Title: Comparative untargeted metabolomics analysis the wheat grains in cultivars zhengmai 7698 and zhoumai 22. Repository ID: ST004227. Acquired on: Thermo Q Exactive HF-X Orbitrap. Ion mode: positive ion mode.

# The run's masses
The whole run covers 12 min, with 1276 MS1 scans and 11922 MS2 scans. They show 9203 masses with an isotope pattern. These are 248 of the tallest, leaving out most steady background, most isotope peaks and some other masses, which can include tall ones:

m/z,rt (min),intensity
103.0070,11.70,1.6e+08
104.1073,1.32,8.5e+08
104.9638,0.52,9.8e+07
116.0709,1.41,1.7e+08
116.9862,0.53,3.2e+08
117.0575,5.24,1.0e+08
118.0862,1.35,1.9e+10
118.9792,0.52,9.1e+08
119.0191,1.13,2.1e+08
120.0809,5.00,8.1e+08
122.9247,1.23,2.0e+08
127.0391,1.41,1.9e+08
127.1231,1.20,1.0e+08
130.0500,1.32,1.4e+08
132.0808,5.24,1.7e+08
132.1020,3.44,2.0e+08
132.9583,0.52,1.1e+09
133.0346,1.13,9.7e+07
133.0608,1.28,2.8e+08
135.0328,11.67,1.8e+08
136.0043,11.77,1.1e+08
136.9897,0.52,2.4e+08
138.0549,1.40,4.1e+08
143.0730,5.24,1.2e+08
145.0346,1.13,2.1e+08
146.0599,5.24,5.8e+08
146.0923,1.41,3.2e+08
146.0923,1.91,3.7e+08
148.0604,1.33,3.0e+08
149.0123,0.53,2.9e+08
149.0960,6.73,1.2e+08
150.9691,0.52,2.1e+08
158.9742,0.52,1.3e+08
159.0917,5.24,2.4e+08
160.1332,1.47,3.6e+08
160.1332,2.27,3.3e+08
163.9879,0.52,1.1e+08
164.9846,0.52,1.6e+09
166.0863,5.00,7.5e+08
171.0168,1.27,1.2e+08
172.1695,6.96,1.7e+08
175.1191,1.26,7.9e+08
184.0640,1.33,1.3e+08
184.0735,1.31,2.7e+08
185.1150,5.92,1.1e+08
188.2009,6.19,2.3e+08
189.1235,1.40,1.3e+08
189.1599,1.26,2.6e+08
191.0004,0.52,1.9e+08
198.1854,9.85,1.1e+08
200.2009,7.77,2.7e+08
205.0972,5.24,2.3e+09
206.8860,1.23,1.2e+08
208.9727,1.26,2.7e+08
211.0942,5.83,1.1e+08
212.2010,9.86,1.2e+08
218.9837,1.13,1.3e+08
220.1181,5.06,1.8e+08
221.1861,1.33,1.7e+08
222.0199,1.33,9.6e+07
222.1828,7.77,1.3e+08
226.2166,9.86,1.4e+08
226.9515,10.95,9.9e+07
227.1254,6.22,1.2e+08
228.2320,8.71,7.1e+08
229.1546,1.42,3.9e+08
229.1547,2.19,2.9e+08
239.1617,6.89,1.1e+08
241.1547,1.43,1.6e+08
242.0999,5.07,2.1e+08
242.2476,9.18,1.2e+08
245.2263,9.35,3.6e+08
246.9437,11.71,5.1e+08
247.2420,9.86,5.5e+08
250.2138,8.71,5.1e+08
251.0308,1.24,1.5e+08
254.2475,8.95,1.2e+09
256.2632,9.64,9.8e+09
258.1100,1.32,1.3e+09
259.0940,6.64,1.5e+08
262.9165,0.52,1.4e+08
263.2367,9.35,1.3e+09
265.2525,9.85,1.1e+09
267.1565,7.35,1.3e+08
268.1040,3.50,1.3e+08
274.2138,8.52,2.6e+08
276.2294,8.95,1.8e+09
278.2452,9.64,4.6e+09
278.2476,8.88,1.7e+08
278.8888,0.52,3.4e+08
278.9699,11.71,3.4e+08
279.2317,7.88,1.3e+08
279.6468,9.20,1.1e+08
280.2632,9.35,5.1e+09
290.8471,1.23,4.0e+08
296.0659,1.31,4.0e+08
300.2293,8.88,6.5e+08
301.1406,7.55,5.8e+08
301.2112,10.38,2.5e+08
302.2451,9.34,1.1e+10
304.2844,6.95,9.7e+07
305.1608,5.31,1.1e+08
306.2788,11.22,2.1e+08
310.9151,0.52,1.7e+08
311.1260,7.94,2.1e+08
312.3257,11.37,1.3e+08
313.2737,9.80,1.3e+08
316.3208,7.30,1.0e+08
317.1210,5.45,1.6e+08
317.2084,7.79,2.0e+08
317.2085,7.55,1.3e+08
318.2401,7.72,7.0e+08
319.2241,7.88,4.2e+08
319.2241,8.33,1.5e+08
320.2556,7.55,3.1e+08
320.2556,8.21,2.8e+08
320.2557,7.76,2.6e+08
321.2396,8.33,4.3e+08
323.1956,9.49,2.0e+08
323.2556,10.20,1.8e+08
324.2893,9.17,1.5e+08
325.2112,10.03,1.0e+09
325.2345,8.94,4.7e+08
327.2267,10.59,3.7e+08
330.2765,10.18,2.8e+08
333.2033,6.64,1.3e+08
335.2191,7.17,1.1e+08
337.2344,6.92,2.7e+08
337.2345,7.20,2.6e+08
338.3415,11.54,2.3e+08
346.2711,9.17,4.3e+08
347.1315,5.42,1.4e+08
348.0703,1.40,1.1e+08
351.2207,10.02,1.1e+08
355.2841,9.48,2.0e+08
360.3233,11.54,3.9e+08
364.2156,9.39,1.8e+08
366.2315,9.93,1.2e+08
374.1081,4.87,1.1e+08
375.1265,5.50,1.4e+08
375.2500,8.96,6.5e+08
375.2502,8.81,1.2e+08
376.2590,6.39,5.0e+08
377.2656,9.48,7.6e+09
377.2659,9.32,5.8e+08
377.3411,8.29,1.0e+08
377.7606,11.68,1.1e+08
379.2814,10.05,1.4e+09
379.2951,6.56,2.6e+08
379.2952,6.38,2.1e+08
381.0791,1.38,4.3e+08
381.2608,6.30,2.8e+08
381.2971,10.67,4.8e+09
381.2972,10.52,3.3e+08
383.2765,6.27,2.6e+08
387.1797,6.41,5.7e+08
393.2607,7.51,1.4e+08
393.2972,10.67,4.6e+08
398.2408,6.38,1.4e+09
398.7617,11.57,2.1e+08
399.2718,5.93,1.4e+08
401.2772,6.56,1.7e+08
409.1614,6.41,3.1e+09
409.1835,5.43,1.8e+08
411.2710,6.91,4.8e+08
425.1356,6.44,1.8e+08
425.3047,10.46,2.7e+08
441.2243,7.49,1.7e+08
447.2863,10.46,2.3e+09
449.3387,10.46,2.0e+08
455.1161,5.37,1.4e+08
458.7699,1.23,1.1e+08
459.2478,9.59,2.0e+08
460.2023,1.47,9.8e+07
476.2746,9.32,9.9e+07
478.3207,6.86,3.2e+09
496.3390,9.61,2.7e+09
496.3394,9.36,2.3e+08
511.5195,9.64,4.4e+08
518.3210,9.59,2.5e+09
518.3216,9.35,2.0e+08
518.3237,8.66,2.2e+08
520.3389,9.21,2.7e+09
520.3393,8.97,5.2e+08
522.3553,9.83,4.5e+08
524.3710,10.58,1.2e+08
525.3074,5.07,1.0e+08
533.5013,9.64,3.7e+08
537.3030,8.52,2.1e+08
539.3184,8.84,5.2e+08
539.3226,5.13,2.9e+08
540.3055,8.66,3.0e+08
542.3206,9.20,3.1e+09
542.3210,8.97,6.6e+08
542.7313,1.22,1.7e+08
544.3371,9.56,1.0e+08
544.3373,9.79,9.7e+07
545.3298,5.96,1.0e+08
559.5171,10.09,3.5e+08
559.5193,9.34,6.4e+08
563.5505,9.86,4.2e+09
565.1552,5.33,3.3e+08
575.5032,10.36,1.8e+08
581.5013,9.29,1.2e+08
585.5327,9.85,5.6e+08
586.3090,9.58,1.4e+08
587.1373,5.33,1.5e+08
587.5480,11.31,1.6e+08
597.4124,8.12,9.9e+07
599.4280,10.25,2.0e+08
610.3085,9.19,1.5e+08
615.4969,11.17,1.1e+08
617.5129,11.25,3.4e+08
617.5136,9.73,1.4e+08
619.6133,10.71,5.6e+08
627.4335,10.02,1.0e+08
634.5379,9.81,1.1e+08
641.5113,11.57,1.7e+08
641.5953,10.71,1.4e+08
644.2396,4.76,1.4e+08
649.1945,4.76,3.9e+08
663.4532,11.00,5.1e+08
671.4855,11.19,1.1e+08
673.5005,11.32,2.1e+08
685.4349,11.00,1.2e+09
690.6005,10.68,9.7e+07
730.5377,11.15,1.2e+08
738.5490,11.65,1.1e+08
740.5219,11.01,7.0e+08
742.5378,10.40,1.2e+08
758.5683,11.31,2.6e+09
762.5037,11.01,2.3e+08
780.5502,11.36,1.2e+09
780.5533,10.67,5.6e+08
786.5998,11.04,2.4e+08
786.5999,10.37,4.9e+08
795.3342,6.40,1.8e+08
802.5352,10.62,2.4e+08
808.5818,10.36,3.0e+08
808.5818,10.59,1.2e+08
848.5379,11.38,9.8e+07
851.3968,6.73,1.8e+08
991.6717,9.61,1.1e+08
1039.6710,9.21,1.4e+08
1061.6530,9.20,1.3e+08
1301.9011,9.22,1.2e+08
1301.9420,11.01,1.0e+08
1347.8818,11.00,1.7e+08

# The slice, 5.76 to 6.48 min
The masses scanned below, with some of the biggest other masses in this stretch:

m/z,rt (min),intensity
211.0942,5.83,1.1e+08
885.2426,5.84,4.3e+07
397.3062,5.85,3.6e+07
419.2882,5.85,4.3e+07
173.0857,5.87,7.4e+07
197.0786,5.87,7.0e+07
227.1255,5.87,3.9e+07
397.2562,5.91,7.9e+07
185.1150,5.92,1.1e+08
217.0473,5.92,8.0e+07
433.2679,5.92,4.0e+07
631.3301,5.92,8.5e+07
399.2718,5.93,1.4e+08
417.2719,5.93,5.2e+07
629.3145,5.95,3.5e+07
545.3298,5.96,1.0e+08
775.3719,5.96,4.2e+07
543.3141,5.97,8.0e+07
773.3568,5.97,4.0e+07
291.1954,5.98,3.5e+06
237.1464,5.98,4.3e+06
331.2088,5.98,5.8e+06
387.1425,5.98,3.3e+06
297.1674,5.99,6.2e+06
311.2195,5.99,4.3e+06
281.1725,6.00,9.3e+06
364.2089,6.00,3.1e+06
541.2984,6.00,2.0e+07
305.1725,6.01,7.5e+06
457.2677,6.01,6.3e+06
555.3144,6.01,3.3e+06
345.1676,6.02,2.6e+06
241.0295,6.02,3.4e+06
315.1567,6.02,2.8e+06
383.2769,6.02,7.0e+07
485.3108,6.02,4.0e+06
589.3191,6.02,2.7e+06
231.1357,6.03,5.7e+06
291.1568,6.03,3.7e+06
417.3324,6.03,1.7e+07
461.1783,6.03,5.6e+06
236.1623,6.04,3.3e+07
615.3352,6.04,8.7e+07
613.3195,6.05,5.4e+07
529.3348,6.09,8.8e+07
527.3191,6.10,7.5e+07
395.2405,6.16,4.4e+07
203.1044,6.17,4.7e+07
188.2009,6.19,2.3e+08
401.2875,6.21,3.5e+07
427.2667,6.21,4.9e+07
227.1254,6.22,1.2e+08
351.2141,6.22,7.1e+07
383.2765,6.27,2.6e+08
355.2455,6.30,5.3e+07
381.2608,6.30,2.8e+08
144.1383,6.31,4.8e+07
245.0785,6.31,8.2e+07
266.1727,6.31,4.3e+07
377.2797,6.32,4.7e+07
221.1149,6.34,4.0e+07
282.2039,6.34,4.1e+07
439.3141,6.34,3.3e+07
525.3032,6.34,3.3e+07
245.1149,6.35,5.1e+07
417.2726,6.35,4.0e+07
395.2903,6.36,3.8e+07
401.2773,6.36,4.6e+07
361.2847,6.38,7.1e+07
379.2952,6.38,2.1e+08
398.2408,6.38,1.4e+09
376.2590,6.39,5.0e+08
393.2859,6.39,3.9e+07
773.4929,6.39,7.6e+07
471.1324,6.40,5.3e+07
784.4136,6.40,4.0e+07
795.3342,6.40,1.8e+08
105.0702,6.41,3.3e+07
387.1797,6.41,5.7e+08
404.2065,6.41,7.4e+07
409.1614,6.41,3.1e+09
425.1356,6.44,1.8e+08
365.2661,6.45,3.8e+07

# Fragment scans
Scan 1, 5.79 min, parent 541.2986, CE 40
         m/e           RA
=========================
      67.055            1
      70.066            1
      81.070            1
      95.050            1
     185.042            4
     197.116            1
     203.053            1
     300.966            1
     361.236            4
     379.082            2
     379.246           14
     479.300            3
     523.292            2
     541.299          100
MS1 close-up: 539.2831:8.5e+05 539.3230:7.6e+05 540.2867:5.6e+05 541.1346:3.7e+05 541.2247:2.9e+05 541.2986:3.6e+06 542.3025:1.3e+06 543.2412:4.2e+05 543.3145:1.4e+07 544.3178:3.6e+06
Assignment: Likely formula C26H46O10 ([M+Na]+, ion C26H46NaO10+).
Peaks:
- m/z 541.299 C26H46NaO10+ precursor
- m/z 479.300 C25H44NaO7+ (CH2O3 lost)
- m/z 379.246 C20H36NaO5+
- m/z 361.236 C20H34NaO4+
- m/z 203.053 C6H12NaO6+
- m/z 197.116 C9H18NaO3+
- m/z 185.042 C6H10NaO5+
- m/z 95.050 C6H7O+
- m/z 81.070 C6H9+
- m/z 67.055 C5H7+

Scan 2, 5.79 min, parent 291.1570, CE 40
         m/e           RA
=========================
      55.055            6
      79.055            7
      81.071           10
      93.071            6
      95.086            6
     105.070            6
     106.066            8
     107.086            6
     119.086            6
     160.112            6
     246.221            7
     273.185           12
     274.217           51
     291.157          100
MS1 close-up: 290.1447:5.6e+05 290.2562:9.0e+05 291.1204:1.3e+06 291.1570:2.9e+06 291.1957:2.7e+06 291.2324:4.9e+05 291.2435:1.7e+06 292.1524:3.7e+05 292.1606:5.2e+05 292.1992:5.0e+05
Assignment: Tentative composition C15H24NaO4+. The spectrum may be mixed.

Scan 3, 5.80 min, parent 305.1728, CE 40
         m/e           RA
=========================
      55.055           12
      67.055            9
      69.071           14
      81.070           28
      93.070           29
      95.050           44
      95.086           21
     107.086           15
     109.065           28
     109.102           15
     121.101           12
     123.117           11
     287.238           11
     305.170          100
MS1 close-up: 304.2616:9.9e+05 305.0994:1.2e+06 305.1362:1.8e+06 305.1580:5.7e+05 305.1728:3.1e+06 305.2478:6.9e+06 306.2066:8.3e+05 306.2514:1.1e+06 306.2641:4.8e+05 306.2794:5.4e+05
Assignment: Small ions: 123.117 C9H15+, 121.101 C9H13+, 109.102 C8H13+, 109.065 C7H9O+, 107.086 C8H11+, 95.086 C7H11+, 95.050 C6H7O+, 93.070 C7H9+, 81.070 C6H9+, 69.071 C5H9+, 67.055 C5H7+, 55.055 C4H7+. The spectrum may be mixed.

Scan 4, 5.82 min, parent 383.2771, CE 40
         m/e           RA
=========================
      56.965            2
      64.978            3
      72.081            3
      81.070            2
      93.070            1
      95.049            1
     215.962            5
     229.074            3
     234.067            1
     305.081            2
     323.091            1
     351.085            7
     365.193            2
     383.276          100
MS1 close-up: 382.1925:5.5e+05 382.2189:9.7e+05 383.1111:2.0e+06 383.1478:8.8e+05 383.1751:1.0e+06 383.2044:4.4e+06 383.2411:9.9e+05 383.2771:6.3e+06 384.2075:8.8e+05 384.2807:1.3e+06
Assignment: Small ions: 95.049 C6H7O+, 93.070 C7H9+, 81.070 C6H9+, 72.081 C4H10N+. The spectrum may be mixed.

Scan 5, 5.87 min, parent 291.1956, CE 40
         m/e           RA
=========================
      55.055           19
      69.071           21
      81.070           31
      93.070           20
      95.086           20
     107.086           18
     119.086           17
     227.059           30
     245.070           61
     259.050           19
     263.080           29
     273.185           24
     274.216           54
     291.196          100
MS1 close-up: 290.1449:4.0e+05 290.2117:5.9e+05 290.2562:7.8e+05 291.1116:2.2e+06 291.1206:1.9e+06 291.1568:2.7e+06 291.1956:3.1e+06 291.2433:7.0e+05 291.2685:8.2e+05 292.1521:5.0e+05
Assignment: The ion is C18H27O3+. The spectrum may be mixed.
Peaks:
- m/z 291.196 C18H27O3+ precursor
- m/z 273.185 C18H25O2+ (H2O lost)
- m/z 119.086 C9H11+
- m/z 107.086 C8H11+
- m/z 95.086 C7H11+
- m/z 93.070 C7H9+
- m/z 81.070 C6H9+
- m/z 69.071 C5H9+
- m/z 55.055 C4H7+

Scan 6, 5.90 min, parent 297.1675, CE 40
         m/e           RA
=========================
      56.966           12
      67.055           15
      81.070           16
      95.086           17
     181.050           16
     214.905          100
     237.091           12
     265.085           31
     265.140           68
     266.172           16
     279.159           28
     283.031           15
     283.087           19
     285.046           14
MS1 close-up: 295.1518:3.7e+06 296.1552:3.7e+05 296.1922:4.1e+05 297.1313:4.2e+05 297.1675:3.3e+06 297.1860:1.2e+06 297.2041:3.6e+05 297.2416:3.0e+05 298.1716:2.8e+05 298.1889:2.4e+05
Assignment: Neutral losses: H2O to 279.159. Small ions: 95.086 C7H11+, 81.070 C6H9+, 67.055 C5H7+.

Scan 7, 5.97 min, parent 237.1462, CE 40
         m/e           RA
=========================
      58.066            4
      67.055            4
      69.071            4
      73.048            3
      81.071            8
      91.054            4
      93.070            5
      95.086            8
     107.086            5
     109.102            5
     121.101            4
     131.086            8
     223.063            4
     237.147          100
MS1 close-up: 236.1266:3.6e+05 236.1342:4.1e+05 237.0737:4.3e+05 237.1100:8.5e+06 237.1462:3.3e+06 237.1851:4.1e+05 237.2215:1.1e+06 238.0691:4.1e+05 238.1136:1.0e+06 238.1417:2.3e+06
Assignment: Likely formula C12H22O3 ([M+Na]+, ion C12H22NaO3+). The spectrum may be mixed.
Peaks:
- m/z 237.147 C12H22NaO3+ precursor
- m/z 131.086 C10H11+
- m/z 121.101 C9H13+
- m/z 109.102 C8H13+
- m/z 107.086 C8H11+
- m/z 95.086 C7H11+
- m/z 93.070 C7H9+
- m/z 91.054 C7H7+
- m/z 81.071 C6H9+
- m/z 69.071 C5H9+
- m/z 67.055 C5H7+

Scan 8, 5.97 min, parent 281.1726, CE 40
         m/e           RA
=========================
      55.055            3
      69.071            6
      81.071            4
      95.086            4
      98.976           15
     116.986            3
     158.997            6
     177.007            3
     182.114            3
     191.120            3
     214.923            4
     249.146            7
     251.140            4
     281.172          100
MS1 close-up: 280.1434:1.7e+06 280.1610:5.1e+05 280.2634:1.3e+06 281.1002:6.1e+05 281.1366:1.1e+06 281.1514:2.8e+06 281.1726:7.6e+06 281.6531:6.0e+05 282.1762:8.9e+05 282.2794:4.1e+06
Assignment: The ion is C14H26NaO4+. This scan alone may not settle the call.

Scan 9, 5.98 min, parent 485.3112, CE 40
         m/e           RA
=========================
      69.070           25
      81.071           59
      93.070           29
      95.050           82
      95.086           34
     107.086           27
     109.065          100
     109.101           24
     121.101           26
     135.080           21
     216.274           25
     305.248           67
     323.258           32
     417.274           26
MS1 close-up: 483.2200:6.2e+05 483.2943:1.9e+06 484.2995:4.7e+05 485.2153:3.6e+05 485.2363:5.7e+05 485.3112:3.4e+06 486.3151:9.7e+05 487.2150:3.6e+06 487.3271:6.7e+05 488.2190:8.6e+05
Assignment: The ion is C26H45O8+.
Peaks:
- m/z 323.258 C20H35O3+
- m/z 305.248 C20H33O2+
- m/z 135.080 C9H11O+
- m/z 121.101 C9H13+
- m/z 109.101 C8H13+
- m/z 109.065 C7H9O+
- m/z 107.086 C8H11+
- m/z 95.086 C7H11+
- m/z 95.050 C6H7O+
- m/z 93.070 C7H9+
- m/z 81.071 C6H9+
- m/z 69.070 C5H9+

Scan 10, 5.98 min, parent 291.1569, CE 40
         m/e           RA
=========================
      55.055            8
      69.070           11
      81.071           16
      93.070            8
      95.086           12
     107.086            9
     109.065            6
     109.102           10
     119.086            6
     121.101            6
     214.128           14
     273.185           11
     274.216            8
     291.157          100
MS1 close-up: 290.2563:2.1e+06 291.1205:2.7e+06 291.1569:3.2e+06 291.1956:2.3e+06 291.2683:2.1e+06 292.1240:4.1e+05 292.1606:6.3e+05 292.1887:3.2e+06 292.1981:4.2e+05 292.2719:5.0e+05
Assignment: Likely formula C15H24O4 ([M+Na]+, ion C15H24NaO4+).
Peaks:
- m/z 291.157 C15H24NaO4+ precursor
- m/z 121.101 C9H13+
- m/z 119.086 C9H11+
- m/z 109.102 C8H13+
- m/z 109.065 C7H9O+
- m/z 107.086 C8H11+
- m/z 95.086 C7H11+
- m/z 93.070 C7H9+
- m/z 81.071 C6H9+
- m/z 69.070 C5H9+
- m/z 55.055 C4H7+

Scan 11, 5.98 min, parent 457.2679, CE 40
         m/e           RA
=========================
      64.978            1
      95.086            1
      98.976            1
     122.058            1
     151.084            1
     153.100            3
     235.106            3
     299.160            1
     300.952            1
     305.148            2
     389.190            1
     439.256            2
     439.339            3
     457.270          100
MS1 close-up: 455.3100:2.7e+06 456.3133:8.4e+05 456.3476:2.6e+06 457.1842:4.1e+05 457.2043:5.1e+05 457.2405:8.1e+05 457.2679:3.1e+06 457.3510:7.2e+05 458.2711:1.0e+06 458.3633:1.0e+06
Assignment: Small ions: 95.086 C7H11+.

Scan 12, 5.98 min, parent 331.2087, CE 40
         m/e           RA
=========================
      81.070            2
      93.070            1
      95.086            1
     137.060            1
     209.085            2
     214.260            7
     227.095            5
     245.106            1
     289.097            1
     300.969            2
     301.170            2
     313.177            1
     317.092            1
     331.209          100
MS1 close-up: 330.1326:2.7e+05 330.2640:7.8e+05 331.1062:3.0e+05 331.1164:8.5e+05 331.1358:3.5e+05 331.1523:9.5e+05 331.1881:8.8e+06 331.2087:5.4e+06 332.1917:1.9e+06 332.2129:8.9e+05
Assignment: Small ions: 95.086 C7H11+, 93.070 C7H9+, 81.070 C6H9+. The spectrum may be mixed.

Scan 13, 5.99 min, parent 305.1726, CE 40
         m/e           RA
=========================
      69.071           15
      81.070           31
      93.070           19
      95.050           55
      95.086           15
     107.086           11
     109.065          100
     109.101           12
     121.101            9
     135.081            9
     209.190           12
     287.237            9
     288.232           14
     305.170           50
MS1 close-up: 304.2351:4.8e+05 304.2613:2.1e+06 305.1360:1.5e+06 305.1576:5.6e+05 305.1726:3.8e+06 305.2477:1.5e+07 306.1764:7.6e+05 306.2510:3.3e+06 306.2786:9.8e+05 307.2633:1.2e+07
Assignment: Likely formula C16H26O4 ([M+Na]+, ion C16H26NaO4+). The spectrum may be mixed.
Peaks:
- m/z 305.170 C16H26NaO4+ precursor
- m/z 209.190 C14H25O+ (C2HNaO3 lost)
- m/z 135.081 C9H11O+
- m/z 121.101 C9H13+
- m/z 109.101 C8H13+
- m/z 109.065 C7H9O+
- m/z 107.086 C8H11+
- m/z 95.086 C7H11+
- m/z 95.050 C6H7O+
- m/z 93.070 C7H9+
- m/z 81.070 C6H9+
- m/z 69.071 C5H9+

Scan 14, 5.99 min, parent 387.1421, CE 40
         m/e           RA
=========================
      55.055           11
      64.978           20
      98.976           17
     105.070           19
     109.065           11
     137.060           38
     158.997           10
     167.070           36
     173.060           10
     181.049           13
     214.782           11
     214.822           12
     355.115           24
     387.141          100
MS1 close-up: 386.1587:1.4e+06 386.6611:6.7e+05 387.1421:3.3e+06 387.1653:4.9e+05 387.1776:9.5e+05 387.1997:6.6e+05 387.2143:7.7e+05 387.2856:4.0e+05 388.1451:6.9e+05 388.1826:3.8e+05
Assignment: Small ions: 109.065 C7H9O+, 105.070 C8H9+, 55.055 C4H7+. The spectrum may be mixed.

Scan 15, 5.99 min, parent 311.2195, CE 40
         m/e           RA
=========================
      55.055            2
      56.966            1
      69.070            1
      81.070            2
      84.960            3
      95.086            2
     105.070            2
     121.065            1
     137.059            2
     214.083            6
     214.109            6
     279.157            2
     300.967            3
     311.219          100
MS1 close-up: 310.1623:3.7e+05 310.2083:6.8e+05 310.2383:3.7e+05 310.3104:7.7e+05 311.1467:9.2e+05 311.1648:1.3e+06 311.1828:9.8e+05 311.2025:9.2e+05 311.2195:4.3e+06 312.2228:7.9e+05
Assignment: Small ions: 105.070 C8H9+, 95.086 C7H11+, 81.070 C6H9+, 69.070 C5H9+, 55.055 C4H7+. The spectrum may be mixed.

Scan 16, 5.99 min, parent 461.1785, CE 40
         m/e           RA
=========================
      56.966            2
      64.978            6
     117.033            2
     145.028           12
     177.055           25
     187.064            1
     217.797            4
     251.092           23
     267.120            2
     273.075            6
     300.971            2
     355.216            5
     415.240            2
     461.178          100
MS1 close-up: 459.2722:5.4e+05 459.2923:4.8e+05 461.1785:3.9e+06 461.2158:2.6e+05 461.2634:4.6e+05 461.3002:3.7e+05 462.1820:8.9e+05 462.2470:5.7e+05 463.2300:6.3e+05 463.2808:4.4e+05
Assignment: Likely formula C22H30O9 ([M+Na]+, ion C22H30NaO9+).
Peaks:
- m/z 461.178 C22H30NaO9+ precursor
- m/z 273.075 C13H14NaO5+
- m/z 267.120 C12H20NaO5+
- m/z 251.092 C13H15O5+
- m/z 177.055 C10H9O3+
- m/z 145.028 C9H5O2+
- m/z 117.033 C8H5O+

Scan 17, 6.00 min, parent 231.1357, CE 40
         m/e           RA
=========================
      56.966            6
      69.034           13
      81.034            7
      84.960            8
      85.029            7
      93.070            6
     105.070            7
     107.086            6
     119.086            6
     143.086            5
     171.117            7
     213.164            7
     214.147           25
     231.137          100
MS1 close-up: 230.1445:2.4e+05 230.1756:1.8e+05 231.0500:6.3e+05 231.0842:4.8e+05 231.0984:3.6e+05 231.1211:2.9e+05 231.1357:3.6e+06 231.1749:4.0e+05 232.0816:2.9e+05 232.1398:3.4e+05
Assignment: Small ions: 119.086 C9H11+, 107.086 C8H11+, 105.070 C8H9+, 93.070 C7H9+, 85.029 C4H5O2+, 81.034 C5H5O+, 69.034 C4H5O+.

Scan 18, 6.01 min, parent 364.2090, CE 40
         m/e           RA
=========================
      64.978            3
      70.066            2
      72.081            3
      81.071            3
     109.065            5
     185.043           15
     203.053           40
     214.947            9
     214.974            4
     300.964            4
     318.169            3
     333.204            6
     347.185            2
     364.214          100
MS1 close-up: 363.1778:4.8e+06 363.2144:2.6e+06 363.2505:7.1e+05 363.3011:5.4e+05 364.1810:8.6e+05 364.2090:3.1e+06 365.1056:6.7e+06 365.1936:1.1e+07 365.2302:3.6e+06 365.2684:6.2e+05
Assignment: Small ions: 109.065 C7H9O+, 81.071 C6H9+, 72.081 C4H10N+, 70.066 C4H8N+.

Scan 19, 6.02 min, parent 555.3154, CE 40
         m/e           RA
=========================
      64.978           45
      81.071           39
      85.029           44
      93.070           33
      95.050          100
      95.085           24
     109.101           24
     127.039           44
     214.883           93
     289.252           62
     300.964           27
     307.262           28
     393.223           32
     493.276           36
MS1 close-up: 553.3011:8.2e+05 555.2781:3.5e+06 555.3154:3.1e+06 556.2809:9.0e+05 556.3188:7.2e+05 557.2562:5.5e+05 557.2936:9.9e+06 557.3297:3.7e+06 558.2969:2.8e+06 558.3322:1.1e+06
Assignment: Tentative composition C30H43N4O6+. The call may need more than this one scan. The spectrum may be mixed.
Peaks:
- m/z 307.262 C18H33N3O+•
- m/z 289.252 C18H31N3+•
- m/z 127.039 C6H7O3+
- m/z 109.101 C8H13+
- m/z 95.085 C7H11+
- m/z 95.050 C6H7O+
- m/z 93.070 C7H9+
- m/z 85.029 C4H5O2+
- m/z 81.071 C6H9+

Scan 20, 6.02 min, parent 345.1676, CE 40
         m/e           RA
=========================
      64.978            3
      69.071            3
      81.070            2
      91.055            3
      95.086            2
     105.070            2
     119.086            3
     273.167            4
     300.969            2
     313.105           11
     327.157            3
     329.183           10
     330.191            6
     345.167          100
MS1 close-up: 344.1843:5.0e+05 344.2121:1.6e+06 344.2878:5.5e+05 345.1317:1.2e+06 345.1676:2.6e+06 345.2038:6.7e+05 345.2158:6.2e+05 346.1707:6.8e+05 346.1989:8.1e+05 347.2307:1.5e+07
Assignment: Small ions: 119.086 C9H11+, 105.070 C8H9+, 95.086 C7H11+, 91.055 C7H7+, 81.070 C6H9+, 69.071 C5H9+. Often a marker: 91.055 (benzyl or tropylium); isomers are possible. The spectrum may be mixed.

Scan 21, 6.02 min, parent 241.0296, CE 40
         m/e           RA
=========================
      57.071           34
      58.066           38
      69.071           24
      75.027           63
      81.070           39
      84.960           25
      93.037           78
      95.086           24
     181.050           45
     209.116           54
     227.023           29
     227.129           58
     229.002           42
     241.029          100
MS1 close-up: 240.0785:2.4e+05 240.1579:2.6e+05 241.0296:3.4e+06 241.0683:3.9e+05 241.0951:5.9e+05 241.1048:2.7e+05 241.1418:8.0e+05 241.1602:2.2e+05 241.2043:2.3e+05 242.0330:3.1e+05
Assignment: Not annotated.

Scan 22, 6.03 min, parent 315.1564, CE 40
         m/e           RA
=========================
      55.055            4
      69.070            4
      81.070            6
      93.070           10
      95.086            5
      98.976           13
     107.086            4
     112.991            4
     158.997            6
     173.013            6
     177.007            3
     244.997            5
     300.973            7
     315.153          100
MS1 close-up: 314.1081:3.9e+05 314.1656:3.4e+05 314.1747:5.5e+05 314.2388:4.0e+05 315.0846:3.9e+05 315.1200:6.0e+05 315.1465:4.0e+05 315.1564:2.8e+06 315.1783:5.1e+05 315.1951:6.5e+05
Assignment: Small ions: 107.086 C8H11+, 95.086 C7H11+, 93.070 C7H9+, 81.070 C6H9+, 69.070 C5H9+, 55.055 C4H7+.

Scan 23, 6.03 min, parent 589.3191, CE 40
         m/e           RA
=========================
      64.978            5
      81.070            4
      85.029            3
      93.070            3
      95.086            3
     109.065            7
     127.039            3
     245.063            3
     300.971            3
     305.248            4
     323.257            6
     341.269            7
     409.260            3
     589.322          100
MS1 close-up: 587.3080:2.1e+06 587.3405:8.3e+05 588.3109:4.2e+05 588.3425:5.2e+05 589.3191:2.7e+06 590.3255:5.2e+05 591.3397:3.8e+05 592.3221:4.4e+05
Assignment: Small ions: 109.065 C7H9O+, 95.086 C7H11+, 93.070 C7H9+, 85.029 C4H5O2+, 81.070 C6H9+.

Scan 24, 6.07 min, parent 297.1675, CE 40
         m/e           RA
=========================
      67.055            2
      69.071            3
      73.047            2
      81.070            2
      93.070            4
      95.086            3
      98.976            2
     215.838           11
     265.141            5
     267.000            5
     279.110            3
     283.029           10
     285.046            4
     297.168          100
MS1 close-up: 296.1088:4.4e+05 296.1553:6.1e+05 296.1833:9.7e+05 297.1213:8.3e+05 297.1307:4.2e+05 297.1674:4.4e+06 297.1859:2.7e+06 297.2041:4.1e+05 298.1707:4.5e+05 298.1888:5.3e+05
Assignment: Small ions: 95.086 C7H11+, 93.070 C7H9+, 81.070 C6H9+, 69.071 C5H9+, 67.055 C5H7+. The spectrum may be mixed.

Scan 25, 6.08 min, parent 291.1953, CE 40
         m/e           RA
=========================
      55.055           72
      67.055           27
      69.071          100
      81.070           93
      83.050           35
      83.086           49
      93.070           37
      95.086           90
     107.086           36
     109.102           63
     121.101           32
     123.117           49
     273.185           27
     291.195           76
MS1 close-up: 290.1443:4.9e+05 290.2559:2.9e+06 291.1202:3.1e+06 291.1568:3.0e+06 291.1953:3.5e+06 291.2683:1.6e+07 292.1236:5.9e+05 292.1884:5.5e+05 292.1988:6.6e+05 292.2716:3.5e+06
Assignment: The ion is C18H27O3+.
Peaks:
- m/z 291.195 C18H27O3+ precursor
- m/z 273.185 C18H25O2+ (H2O lost)
- m/z 123.117 C9H15+
- m/z 121.101 C9H13+
- m/z 109.102 C8H13+
- m/z 107.086 C8H11+
- m/z 95.086 C7H11+
- m/z 93.070 C7H9+
- m/z 83.086 C6H11+
- m/z 83.050 C5H7O+
- m/z 81.070 C6H9+
- m/z 69.071 C5H9+
- m/z 67.055 C5H7+
- m/z 55.055 C4H7+

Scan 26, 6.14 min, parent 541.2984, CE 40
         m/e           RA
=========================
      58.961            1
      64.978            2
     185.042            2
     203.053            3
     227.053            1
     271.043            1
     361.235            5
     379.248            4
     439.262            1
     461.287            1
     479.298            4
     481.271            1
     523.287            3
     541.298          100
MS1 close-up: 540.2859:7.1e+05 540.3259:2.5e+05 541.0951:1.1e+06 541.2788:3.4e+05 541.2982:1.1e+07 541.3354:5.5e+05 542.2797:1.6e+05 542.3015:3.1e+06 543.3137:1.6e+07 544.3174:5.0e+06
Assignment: Likely formula C26H46O10 ([M+Na]+, ion C26H46NaO10+).
Peaks:
- m/z 541.298 C26H46NaO10+ precursor
- m/z 479.298 C25H44NaO7+ (CH2O3 lost)
- m/z 461.287 C25H42NaO6+ (CH4O4 lost)
- m/z 361.235 C20H34NaO4+
- m/z 271.043 C9H12NaO8+
- m/z 227.053 C8H12NaO6+
- m/z 203.053 C6H12NaO6+
- m/z 185.042 C6H10NaO5+

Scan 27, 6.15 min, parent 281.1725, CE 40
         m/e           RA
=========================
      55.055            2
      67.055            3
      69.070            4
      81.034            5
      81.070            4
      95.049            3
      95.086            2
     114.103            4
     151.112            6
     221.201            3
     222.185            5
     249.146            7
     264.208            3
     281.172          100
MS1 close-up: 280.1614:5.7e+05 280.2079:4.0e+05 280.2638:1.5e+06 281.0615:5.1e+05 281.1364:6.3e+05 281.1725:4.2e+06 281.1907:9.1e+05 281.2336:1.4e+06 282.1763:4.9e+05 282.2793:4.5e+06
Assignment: Likely formula C14H26O4 ([M+Na]+, ion C14H26NaO4+). This scan alone may not settle the call.
Peaks:
- m/z 281.172 C14H26NaO4+ precursor
- m/z 249.146 C13H22NaO3+ (CH4O lost)
- m/z 151.112 C10H15O+
- m/z 95.086 C7H11+
- m/z 95.049 C6H7O+
- m/z 81.070 C6H9+
- m/z 81.034 C5H5O+
- m/z 69.070 C5H9+
- m/z 67.055 C5H7+
- m/z 55.055 C4H7+
Possible structures for C14H26O4 [M+Na]+ (probability):
- Tetradecanedioic acid, O=C(O)CCCCCCCCCCCCC(=O)O: 0.08
- other: 0.92

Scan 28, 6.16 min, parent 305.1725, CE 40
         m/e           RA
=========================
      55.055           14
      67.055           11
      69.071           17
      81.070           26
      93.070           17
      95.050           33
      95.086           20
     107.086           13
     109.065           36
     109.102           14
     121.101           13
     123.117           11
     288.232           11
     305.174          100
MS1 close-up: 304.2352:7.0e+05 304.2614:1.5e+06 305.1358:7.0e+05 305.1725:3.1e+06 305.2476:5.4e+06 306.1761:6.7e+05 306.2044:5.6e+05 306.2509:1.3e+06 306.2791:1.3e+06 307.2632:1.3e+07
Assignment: Likely formula C16H26O4 ([M+Na]+, ion C16H26NaO4+). The spectrum may be mixed.
Peaks:
- m/z 305.174 C16H26NaO4+ precursor
- m/z 123.117 C9H15+
- m/z 121.101 C9H13+
- m/z 109.102 C8H13+
- m/z 109.065 C7H9O+
- m/z 107.086 C8H11+
- m/z 95.086 C7H11+
- m/z 95.050 C6H7O+
- m/z 93.070 C7H9+
- m/z 81.070 C6H9+
- m/z 69.071 C5H9+
- m/z 67.055 C5H7+
- m/z 55.055 C4H7+

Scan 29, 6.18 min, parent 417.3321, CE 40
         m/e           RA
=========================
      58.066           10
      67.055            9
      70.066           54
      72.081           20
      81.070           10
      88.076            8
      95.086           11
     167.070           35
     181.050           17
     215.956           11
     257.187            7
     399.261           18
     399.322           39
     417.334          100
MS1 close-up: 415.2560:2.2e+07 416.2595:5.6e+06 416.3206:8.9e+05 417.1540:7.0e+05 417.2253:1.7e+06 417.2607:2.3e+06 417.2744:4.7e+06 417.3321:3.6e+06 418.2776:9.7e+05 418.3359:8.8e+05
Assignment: Tentative composition C22H45N2O5+. This ion alone may not settle the call. The spectrum may be mixed.
Peaks:
- m/z 417.334 C22H45N2O5+ precursor
- m/z 399.322 C22H43N2O4+ (H2O lost)
- m/z 257.187 C13H25N2O3+
- m/z 181.050 C9H9O4+
- m/z 167.070 C9H11O3+
- m/z 95.086 C7H11+
- m/z 88.076 C4H10NO+
- m/z 81.070 C6H9+
- m/z 72.081 C4H10N+
- m/z 70.066 C4H8N+
- m/z 67.055 C5H7+
- m/z 58.066 C3H8N+

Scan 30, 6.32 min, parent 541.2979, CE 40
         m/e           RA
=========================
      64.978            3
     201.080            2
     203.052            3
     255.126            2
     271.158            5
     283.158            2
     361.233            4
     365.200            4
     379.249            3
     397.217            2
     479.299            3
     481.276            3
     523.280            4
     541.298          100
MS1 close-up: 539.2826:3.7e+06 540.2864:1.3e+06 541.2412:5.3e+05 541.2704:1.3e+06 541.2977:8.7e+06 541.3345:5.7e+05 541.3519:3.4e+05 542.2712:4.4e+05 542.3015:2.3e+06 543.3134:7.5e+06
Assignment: The ion is C26H46NaO10+. This scan alone may not settle the call.

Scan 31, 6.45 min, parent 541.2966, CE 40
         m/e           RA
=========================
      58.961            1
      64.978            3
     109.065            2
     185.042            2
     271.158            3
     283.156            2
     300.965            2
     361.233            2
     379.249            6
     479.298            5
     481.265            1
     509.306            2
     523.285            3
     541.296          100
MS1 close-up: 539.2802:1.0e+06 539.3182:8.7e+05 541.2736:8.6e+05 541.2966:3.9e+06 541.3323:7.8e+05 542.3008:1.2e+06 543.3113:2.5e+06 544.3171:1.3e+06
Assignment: Small ions: 109.065 C7H9O+.

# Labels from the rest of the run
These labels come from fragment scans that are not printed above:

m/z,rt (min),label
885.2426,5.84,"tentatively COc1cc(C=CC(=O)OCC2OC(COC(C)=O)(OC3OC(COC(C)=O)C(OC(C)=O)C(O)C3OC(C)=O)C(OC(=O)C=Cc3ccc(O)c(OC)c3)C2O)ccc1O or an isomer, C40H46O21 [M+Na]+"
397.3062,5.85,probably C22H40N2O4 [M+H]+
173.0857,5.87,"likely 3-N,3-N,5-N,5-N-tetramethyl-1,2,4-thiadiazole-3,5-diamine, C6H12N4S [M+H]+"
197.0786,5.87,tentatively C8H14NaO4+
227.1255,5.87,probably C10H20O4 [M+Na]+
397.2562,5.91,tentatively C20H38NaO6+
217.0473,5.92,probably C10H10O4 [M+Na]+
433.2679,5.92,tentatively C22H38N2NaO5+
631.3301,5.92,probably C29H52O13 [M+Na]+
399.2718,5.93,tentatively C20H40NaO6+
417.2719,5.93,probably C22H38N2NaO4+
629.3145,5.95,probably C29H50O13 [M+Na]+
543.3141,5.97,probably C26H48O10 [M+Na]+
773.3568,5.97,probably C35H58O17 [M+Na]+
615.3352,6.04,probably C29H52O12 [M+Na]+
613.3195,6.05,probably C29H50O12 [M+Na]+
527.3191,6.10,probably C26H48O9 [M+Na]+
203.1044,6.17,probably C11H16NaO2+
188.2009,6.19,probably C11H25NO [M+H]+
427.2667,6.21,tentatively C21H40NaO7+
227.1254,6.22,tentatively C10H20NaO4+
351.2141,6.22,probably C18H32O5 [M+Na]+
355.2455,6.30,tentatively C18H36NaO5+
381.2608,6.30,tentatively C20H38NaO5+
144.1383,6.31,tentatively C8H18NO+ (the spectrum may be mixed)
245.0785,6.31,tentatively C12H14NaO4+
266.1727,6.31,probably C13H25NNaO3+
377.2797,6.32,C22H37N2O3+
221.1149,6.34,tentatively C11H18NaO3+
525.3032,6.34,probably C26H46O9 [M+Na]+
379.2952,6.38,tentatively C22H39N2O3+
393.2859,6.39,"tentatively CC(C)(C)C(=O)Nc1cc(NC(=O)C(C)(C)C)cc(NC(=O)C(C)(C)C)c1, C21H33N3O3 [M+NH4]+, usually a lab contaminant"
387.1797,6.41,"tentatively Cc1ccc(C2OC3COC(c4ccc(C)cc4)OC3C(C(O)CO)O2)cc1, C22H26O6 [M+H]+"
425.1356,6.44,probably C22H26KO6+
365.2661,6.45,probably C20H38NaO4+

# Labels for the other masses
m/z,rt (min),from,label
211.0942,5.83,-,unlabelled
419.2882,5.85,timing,probably [M+Na]+ of the molecule that gives 397.3062 (C22H40N2O4)
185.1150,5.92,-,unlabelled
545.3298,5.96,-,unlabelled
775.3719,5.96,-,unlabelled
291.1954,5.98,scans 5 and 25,C18H27O3+ (the spectrum may be mixed)
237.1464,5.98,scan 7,probably C12H22O3 [M+Na]+ (the spectrum may be mixed)
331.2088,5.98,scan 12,unlabelled
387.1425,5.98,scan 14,unlabelled
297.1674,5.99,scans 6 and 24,unlabelled
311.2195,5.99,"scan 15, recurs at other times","unlabelled (perhaps background, or a peak's tail)"
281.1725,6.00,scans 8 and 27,probably C14H26O4 [M+Na]+
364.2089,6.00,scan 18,unlabelled
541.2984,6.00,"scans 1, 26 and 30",probably C26H46O10 [M+Na]+
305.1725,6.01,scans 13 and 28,probably C16H26O4 [M+Na]+ (the spectrum may be mixed)
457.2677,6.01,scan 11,unlabelled
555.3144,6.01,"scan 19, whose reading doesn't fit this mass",unlabelled
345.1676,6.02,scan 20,unlabelled
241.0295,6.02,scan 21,unlabelled
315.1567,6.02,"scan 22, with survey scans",probably an isotope peak of 313.1621
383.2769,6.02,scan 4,unlabelled
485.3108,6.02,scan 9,C26H45O8+
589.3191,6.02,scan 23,unlabelled
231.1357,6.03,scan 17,unlabelled
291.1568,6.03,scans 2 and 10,probably C15H24O4 [M+Na]+
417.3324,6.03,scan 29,tentatively C22H45N2O5+ (the spectrum may be mixed)
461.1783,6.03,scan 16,probably C22H30O9 [M+Na]+
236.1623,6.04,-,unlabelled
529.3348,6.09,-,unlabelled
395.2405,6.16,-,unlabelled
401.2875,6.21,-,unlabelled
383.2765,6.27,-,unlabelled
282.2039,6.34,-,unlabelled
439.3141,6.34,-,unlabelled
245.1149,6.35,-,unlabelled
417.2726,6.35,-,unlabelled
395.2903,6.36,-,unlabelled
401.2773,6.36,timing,probably [M+Na]+ of the molecule that gives 379.2952 (tentatively C22H38N2O3)
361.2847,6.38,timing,probably [M+H-H2O]+ of the molecule that gives 379.2952 (tentatively C22H38N2O3)
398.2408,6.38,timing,"probably [M+Na]+ of the molecule that gives 393.2859 (C21H33N3O3), usually a lab contaminant"
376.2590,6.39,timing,"probably [M+H]+ of the molecule that gives 393.2859 (C21H33N3O3), usually a lab contaminant"
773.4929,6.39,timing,"probably [2M+Na]+ of the molecule that gives 393.2859 (C21H33N3O3), usually a lab contaminant"
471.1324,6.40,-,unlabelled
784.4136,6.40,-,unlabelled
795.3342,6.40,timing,probably [2M+Na]+ of the molecule that gives 387.1797 (C22H26O6)
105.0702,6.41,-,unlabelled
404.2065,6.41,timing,probably [M+NH4]+ of the molecule that gives 387.1797 (C22H26O6)
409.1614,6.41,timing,probably [M+Na]+ of the molecule that gives 387.1797 (C22H26O6)

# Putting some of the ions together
- At 5.85 min, 2 masses probably come from one molecule, C22H40N2O4: 397.3062 [M+H]+ and 419.2882 [M+Na]+.
- At 6.38 min, 3 masses probably come from one molecule, C22H38N2O3: 379.2952 [M+H]+, 401.2773 [M+Na]+ and 361.2847 [M+H-H2O]+.
- At 6.39 min, 4 masses probably come from one molecule, tentatively CC(C)(C)C(=O)Nc1cc(NC(=O)C(C)(C)C)cc(NC(=O)C(C)(C)C)c1 (C21H33N3O3), usually a lab contaminant: 393.2859 [M+NH4]+, 376.2590 [M+H]+, 398.2408 [M+Na]+ and 773.4929 [2M+Na]+.
- At 6.41 min, 4 masses probably come from one molecule, tentatively Cc1ccc(C2OC3COC(c4ccc(C)cc4)OC3C(C(O)CO)O2)cc1 (C22H26O6): 387.1797 [M+H]+, 409.1614 [M+Na]+, 404.2065 [M+NH4]+ and 795.3342 [2M+Na]+.